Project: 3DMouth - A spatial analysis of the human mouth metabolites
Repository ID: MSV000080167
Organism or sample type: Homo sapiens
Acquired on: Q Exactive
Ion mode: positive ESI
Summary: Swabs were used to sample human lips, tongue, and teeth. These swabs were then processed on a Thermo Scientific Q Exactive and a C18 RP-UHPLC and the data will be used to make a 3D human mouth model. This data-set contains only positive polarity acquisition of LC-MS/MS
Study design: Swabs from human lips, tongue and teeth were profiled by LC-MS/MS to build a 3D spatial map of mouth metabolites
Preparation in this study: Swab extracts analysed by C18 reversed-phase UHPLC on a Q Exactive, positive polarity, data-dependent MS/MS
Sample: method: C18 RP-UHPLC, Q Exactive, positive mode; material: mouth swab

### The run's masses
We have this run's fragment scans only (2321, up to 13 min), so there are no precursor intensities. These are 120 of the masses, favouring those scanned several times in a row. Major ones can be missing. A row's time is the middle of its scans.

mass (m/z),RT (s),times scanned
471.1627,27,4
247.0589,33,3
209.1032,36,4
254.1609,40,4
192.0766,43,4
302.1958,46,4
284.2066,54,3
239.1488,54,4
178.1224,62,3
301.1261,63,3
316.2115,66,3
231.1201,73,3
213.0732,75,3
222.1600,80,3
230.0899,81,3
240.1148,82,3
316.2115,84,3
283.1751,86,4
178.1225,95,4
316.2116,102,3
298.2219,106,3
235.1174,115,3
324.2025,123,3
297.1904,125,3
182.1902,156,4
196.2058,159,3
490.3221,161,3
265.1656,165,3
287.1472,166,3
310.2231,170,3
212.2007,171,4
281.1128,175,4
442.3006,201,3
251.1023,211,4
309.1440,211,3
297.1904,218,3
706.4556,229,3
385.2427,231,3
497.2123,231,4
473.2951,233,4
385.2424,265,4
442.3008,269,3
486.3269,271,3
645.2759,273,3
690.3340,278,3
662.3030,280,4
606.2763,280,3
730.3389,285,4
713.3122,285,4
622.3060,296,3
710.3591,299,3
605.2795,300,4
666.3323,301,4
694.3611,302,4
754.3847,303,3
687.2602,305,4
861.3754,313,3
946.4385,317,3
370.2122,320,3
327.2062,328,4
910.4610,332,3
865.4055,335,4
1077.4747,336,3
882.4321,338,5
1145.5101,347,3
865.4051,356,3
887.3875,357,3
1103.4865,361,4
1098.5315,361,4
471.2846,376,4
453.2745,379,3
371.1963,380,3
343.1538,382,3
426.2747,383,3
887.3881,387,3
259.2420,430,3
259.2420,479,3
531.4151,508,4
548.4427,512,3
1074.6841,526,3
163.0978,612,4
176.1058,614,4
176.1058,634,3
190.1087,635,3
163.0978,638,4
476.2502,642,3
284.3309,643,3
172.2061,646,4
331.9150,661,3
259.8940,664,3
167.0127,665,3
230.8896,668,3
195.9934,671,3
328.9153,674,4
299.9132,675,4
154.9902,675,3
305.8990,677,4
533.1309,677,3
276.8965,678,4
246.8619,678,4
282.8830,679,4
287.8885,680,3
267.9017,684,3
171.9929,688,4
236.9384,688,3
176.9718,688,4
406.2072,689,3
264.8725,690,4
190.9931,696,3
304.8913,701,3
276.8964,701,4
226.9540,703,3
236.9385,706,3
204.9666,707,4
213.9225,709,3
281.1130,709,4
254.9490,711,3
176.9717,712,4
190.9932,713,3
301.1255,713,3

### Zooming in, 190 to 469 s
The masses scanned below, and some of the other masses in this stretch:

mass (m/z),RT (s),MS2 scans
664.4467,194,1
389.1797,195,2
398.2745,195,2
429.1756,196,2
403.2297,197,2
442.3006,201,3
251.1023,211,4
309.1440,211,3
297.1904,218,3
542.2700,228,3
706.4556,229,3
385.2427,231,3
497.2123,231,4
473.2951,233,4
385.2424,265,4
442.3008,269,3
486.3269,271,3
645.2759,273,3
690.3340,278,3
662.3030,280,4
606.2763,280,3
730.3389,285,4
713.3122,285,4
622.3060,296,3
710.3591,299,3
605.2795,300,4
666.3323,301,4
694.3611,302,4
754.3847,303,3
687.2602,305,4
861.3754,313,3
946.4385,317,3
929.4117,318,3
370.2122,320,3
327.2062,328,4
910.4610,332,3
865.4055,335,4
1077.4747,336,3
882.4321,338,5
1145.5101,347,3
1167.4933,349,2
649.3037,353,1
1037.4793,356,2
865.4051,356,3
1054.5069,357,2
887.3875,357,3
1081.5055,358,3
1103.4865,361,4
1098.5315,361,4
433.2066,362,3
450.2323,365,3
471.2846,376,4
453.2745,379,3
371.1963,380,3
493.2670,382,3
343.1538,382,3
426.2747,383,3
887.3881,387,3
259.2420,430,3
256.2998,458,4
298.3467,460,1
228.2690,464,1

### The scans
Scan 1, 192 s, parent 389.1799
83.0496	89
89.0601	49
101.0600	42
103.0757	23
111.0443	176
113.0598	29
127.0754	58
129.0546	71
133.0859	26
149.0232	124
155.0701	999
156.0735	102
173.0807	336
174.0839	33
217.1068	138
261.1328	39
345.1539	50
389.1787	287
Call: [M+H]+ of C18H28O9; best candidate, uncertain: 1,4,7,14,17-pentaoxacyclotricosane-8,13,18,23-tetrone, O=C1CCCCC(=O)OCCOC(=O)CCCCC(=O)OCCOCCO1. Estimated probability 0.65.
Candidates for C18H28O9 [M+H]+, with the chance of each: 1,4,7,14,17-pentaoxacyclotricosane-8,13,18,23-tetrone, O=C1CCCCC(=O)OCCOC(=O)CCCCC(=O)OCCOCCO1 65%; none of these 35%

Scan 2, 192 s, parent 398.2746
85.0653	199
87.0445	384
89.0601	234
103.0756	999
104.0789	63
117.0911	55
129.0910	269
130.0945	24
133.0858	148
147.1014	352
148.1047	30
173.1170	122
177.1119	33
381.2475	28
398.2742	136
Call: [M+NH4]+ of C18H36O8; best candidate, uncertain: C=CCOCCOCCOCCOCCOCCOCCOCCOC. Estimated probability 0.69. Class: Organooxygen compounds.
Candidates for C18H36O8 [M+NH4]+, with the chance of each: C=CCOCCOCCOCCOCCOCCOCCOCCOC 69%; none of these 31%

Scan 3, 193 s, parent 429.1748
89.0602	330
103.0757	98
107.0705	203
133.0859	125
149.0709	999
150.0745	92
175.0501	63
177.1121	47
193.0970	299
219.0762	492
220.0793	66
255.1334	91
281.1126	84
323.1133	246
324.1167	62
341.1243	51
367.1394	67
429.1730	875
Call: Ion formula probably C18H30NaO10+. Another ion of the same compound would help confirm this.

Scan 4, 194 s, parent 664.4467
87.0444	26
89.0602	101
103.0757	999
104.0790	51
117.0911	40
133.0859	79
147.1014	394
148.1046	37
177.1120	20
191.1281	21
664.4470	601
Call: Likely formula C30H62O14 ([M+NH4]+, ion C30H66NO14+). This scan alone may not settle the call. Estimated probability 0.92.

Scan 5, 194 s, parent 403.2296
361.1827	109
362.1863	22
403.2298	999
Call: Appears at about the same time as scan 2, and the two masses fit one molecule, C18H36O8, as [M+NH4]+ there and [M+Na]+ here. [M+Na]+ of C18H36O8; best candidate, uncertain: C=CCOCCOCCOCCOCCOCCOCCOCCOC. Estimated probability 0.63. Class: Organooxygen compounds. Another ion of the same compound would help confirm this.

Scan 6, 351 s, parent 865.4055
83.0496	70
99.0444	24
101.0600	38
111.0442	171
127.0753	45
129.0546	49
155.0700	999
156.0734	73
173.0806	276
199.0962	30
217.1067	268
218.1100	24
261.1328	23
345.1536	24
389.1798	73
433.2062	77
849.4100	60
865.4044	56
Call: Peaks explained: 433.2062 C20H33O10+, 217.1067 C10H17O5+, 173.0806 C8H13O4+, 111.0442 C6H7O2+. Likely formula C40H64O20 ([M+H]+, ion C40H65O20+). Estimated probability 0.81.
Candidates for C40H64O20 [M+H]+, with the chance of each: O=C1CCCCC(=O)OCCOCCOC(=O)CCCCC(=O)OCCOCCOC(=O)CCCCC(=O)OCCOCCOC(=O)CCCCC(=O)OCCOCCO1 (in silico) 20%; none of these 80%

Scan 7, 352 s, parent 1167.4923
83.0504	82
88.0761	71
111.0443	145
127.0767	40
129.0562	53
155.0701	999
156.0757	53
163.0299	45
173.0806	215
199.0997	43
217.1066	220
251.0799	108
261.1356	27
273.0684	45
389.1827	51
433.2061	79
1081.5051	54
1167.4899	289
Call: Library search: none. Formula: undetermined. Small ions: 88.0761 C4H10NO+, 83.0504 C5H7O+.

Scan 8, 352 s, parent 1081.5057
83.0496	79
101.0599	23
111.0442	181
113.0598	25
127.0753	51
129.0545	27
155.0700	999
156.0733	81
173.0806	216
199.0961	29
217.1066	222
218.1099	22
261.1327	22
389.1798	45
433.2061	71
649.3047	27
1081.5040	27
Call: Fragment formulas: 217.1066 C10H17O5+, 173.0806 C8H13O4+. Ion formula probably C50H81O25+. Estimated probability 0.56.

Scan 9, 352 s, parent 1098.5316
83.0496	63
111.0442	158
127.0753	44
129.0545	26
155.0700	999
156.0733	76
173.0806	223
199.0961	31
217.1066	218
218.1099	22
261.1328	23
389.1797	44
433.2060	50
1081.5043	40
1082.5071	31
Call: Assigned product ions: 217.1066 C10H17O5+, 173.0806 C8H13O4+, 111.0442 C6H7O2+, 83.0496 C5H7O+. Likely formula C50H80O25 ([M+NH4]+, ion C50H84NO25+). Estimated probability 0.75.

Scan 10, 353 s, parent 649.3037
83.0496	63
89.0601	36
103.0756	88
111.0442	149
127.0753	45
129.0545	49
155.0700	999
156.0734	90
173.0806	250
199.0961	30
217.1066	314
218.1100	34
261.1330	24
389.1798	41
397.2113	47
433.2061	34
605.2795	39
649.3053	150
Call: Ion formula probably C30H49O15+. Estimated probability 0.66.
Candidates for C30H48O15 [M+H]+, with the chance of each: O=C1CCCCC(=O)OCCOCCOC(=O)CCCCC(=O)OCCOCCOC(=O)CCCCC(=O)OCCOCCO1 (in silico) 22%; none of these 78%

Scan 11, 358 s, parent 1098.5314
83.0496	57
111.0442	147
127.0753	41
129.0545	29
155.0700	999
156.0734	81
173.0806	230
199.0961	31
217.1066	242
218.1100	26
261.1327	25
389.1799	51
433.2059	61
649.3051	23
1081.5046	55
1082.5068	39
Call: Likely formula C50H80O25 ([M+NH4]+, ion C50H84NO25+). Estimated probability 0.75.

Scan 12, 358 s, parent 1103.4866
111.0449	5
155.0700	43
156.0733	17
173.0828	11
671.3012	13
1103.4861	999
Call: Elutes with scan 9, and together they fit one molecule, C50H80O25, as [M+NH4]+ there and [M+Na]+ here. Going by this scan only: Ion formula probably C52H79O25+. This scan alone may not settle the call. Estimated probability 0.74.
Candidates for C52H78O25 [M+H]+, with the chance of each: COCC1OC(OC2C(COCc3ccccc3)OC(C)C(OC)C2OC)C(OC)C(OC)C1OC1OC(CO)C(OC2OC(CO)C(OC3OC4COC(c5ccccc5)OC4C(O)C3O)C(O)C2O)C(OC)C1OC 11%; none of these 89%

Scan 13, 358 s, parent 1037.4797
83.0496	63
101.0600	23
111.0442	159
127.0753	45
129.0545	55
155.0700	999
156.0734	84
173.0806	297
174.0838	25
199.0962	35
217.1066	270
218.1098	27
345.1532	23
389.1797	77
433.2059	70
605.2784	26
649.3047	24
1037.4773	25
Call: Assigned ions: 217.1066 C10H17O5+, 173.0806 C8H13O4+. Ion formula probably C48H77O24+. Estimated probability 0.85.

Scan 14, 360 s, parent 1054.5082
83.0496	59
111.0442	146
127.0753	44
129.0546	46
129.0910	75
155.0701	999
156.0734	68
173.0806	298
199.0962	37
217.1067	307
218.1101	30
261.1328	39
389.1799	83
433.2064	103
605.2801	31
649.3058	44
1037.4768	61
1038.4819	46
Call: Ion formula probably C48H80NO24+. Estimated probability 0.69.

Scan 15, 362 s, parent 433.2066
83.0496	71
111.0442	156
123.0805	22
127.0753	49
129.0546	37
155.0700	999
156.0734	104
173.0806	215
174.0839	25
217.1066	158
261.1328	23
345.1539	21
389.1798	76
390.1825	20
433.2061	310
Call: [M+H]+ of C20H32O10; best candidate, uncertain: 1,4,7,14,17,20-hexaoxacyclohexacosane-8,13,21,26-tetrone, O=C1CCCCC(=O)OCCOCCOC(=O)CCCCC(=O)OCCOCCO1. Estimated probability 0.67. Class: Carboxylic acids and derivatives.
Candidates for C20H32O10 [M+H]+, with the chance of each: 1,4,7,14,17,20-hexaoxacyclohexacosane-8,13,21,26-tetrone, O=C1CCCCC(=O)OCCOCCOC(=O)CCCCC(=O)OCCOCCO1 67%; none of these 33%

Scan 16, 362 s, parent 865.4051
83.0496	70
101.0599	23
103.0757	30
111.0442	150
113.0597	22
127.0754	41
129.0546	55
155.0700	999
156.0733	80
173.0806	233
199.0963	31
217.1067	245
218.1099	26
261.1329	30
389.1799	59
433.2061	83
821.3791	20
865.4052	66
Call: Ion formula probably C40H65O20+. Estimated probability 0.81.

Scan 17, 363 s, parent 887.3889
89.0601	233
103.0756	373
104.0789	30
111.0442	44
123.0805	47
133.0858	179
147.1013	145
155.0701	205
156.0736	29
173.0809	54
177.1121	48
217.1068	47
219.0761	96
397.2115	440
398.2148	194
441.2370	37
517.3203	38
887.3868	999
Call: This mass peaks at the same time as that of scan 6, and together they fit one molecule, C40H64O20, as [M+H]+ there and [M+Na]+ here. That would make the ion C40H64NaO20+.

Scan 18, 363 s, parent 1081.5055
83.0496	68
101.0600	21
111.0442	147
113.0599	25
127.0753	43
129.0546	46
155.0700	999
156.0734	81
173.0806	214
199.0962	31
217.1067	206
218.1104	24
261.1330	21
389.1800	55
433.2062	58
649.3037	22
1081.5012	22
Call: Appears at about the same time as scan 9, and the two masses fit one molecule, C50H80O25, as [M+NH4]+ there and [M+H]+ here. The ion is then C50H81O25+.

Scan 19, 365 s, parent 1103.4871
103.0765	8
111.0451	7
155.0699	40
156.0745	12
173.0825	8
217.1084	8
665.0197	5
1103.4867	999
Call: This mass peaks at the same time as that of scan 9, and together they fit one molecule, C50H80O25, as [M+NH4]+ there and [M+Na]+ here. From this scan alone: Ion formula probably C52H79O25+. This scan alone may not settle the call. Estimated probability 0.74.
Candidates for C52H78O25 [M+H]+, with the chance of each: COCC1OC(OC2C(COCc3ccccc3)OC(C)C(OC)C2OC)C(OC)C(OC)C1OC1OC(CO)C(OC2OC(CO)C(OC3OC4COC(c5ccccc5)OC4C(O)C3O)C(O)C2O)C(OC)C1OC 11%; none of these 89%

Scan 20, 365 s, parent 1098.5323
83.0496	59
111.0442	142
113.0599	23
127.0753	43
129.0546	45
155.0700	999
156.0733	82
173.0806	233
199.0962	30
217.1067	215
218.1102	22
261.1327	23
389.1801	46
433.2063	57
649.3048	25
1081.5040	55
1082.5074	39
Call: Likely formula C50H80O25 ([M+NH4]+, ion C50H84NO25+). Estimated probability 0.75.

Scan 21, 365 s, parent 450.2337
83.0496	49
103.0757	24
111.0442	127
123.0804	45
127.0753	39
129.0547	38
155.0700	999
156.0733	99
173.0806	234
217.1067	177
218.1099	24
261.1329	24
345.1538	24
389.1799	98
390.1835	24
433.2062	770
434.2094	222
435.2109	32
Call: [M+NH4]+ of C20H32O10, probably 1,4,7,14,17,20-hexaoxacyclohexacosane-8,13,21,26-tetrone, O=C1CCCCC(=O)OCCOCCOC(=O)CCCCC(=O)OCCOCCO1. Estimated probability 0.74. Class: Carboxylic acids and derivatives.
Candidates for C20H32O10 [M+NH4]+, with the chance of each: 1,4,7,14,17,20-hexaoxacyclohexacosane-8,13,21,26-tetrone, O=C1CCCCC(=O)OCCOCCOC(=O)CCCCC(=O)OCCOCCO1 74%; none of these 26%

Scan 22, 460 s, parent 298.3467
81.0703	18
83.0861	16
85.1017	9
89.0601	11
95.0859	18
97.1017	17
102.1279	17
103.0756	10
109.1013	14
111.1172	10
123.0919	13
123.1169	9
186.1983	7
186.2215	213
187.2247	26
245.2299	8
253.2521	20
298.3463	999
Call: Assigned ions: 186.2215 C12H28N+, 111.1172 C8H15+, 102.1279 C6H16N+, 97.1017 C7H13+, 85.1017 C6H13+, 83.0861 C6H11+. Composition C20H44N+; not identified further. Estimated probability 0.97. Class: Organonitrogen compounds.

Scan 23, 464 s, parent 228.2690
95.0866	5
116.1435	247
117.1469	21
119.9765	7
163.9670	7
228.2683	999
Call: Composition C15H34N+; not identified further. Estimated probability 1.00. Class: Organonitrogen compounds.

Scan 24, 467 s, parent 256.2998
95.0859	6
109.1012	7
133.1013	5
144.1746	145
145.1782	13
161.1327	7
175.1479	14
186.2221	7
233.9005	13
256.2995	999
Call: Composition C17H38N+; not identified further. Estimated probability 1.00. Class: Organonitrogen compounds.

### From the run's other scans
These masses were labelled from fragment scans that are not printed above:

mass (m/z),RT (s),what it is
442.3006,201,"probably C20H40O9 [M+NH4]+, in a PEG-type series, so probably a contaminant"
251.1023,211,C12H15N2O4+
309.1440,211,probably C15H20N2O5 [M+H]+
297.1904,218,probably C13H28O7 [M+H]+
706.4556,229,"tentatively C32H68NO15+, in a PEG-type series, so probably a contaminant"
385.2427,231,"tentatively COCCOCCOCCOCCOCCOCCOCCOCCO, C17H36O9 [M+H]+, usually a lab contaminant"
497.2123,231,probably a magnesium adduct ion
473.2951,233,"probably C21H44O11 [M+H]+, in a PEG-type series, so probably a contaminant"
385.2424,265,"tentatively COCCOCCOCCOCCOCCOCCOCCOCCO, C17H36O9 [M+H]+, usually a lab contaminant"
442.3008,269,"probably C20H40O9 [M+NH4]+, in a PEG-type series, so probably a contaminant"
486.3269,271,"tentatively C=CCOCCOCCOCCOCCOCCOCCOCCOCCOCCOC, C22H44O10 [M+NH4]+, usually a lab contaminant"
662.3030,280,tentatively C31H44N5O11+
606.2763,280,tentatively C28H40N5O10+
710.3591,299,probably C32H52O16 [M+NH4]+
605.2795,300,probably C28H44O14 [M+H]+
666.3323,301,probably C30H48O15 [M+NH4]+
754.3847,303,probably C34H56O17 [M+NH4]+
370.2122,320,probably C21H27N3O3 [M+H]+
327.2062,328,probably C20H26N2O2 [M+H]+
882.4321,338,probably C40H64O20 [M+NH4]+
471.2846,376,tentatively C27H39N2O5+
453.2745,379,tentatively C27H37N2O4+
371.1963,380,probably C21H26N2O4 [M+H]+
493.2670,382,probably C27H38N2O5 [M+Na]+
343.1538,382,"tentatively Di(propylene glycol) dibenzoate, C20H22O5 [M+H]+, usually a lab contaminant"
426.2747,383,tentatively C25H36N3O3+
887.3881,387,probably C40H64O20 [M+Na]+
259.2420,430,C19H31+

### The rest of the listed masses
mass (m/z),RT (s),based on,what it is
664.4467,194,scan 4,"probably C30H62O14 [M+NH4]+, in a PEG-type series, so probably a contaminant"
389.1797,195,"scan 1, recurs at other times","tentatively 1,4,7,14,17-pentaoxacyclotricosane-8,13,18,23-tetrone, C18H28O9 [M+H]+, usually a lab contaminant (perhaps background, or a peak's tail)"
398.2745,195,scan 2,"tentatively C=CCOCCOCCOCCOCCOCCOCCOCCOC, C18H36O8 [M+NH4]+, usually a lab contaminant"
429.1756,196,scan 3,tentatively C18H30NaO10+
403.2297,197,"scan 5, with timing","probably [M+Na]+ of the molecule that gives 398.2745 (tentatively C=CCOCCOCCOCCOCCOCCOCCOCCOC), usually a lab contaminant"
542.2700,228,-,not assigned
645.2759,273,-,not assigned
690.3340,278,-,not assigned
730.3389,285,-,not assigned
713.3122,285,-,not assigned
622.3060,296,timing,probably [M+NH4]+ of the molecule that gives 605.2795 (C28H44O14)
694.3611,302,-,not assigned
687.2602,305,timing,probably [M+K]+ of the molecule that gives 666.3323 (C30H48O15)
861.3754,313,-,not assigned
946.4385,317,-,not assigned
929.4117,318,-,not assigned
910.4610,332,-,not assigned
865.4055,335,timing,probably [M+H]+ of the molecule that gives 882.4321 (C40H64O20)
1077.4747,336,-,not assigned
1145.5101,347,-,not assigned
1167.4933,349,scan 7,not assigned
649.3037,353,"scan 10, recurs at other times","tentatively C30H49O15+ (perhaps background, or a peak's tail)"
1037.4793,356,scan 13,tentatively C48H77O24+
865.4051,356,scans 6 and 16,probably C40H64O20 [M+H]+
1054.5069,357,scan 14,tentatively C48H80NO24+
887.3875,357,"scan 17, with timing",probably [M+Na]+ of the molecule that gives 865.4051 (C40H64O20)
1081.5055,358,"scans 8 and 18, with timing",probably [M+H]+ of the molecule that gives 1098.5315 (C50H80O25)
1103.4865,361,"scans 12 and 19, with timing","tentatively C52H79O25+, though it may just be [M+Na]+ of the molecule that gives 1098.5315 (C50H80O25)"
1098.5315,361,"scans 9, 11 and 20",probably C50H80O25 [M+NH4]+
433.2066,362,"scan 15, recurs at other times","tentatively 1,4,7,14,17,20-hexaoxacyclohexacosane-8,13,21,26-tetrone, C20H32O10 [M+H]+, usually a lab contaminant (perhaps background, or a peak's tail)"
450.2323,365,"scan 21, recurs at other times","likely 1,4,7,14,17,20-hexaoxacyclohexacosane-8,13,21,26-tetrone, C20H32O10 [M+NH4]+, usually a lab contaminant (perhaps background, or a peak's tail)"
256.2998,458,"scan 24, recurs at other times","C17H38N+ (perhaps background, or a peak's tail)"
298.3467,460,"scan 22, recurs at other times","C20H44N+ (perhaps background, or a peak's tail)"
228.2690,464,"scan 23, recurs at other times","C15H34N+ (perhaps background, or a peak's tail)"

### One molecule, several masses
- At 195 s, 2 masses probably come from one molecule, tentatively C=CCOCCOCCOCCOCCOCCOCCOCCOC (C18H36O8), usually a lab contaminant: 398.2745 [M+NH4]+ and 403.2297 [M+Na]+.
- At 300 s, 2 masses probably come from one molecule, C28H44O14: 605.2795 [M+H]+ and 622.3060 [M+NH4]+.
- At 301 s, 2 masses probably come from one molecule, C30H48O15: 666.3323 [M+NH4]+ and 687.2602 [M+K]+.
- At 338 s, 2 masses probably come from one molecule, C40H64O20: 882.4321 [M+NH4]+ and 865.4055 [M+H]+.
- At 356 s, 2 masses probably come from one molecule, C40H64O20: 865.4051 [M+H]+ and 887.3875 [M+Na]+.
- At 361 s, 2 masses probably come from one molecule, C50H80O25: 1098.5315 [M+NH4]+ and 1081.5055 [M+H]+.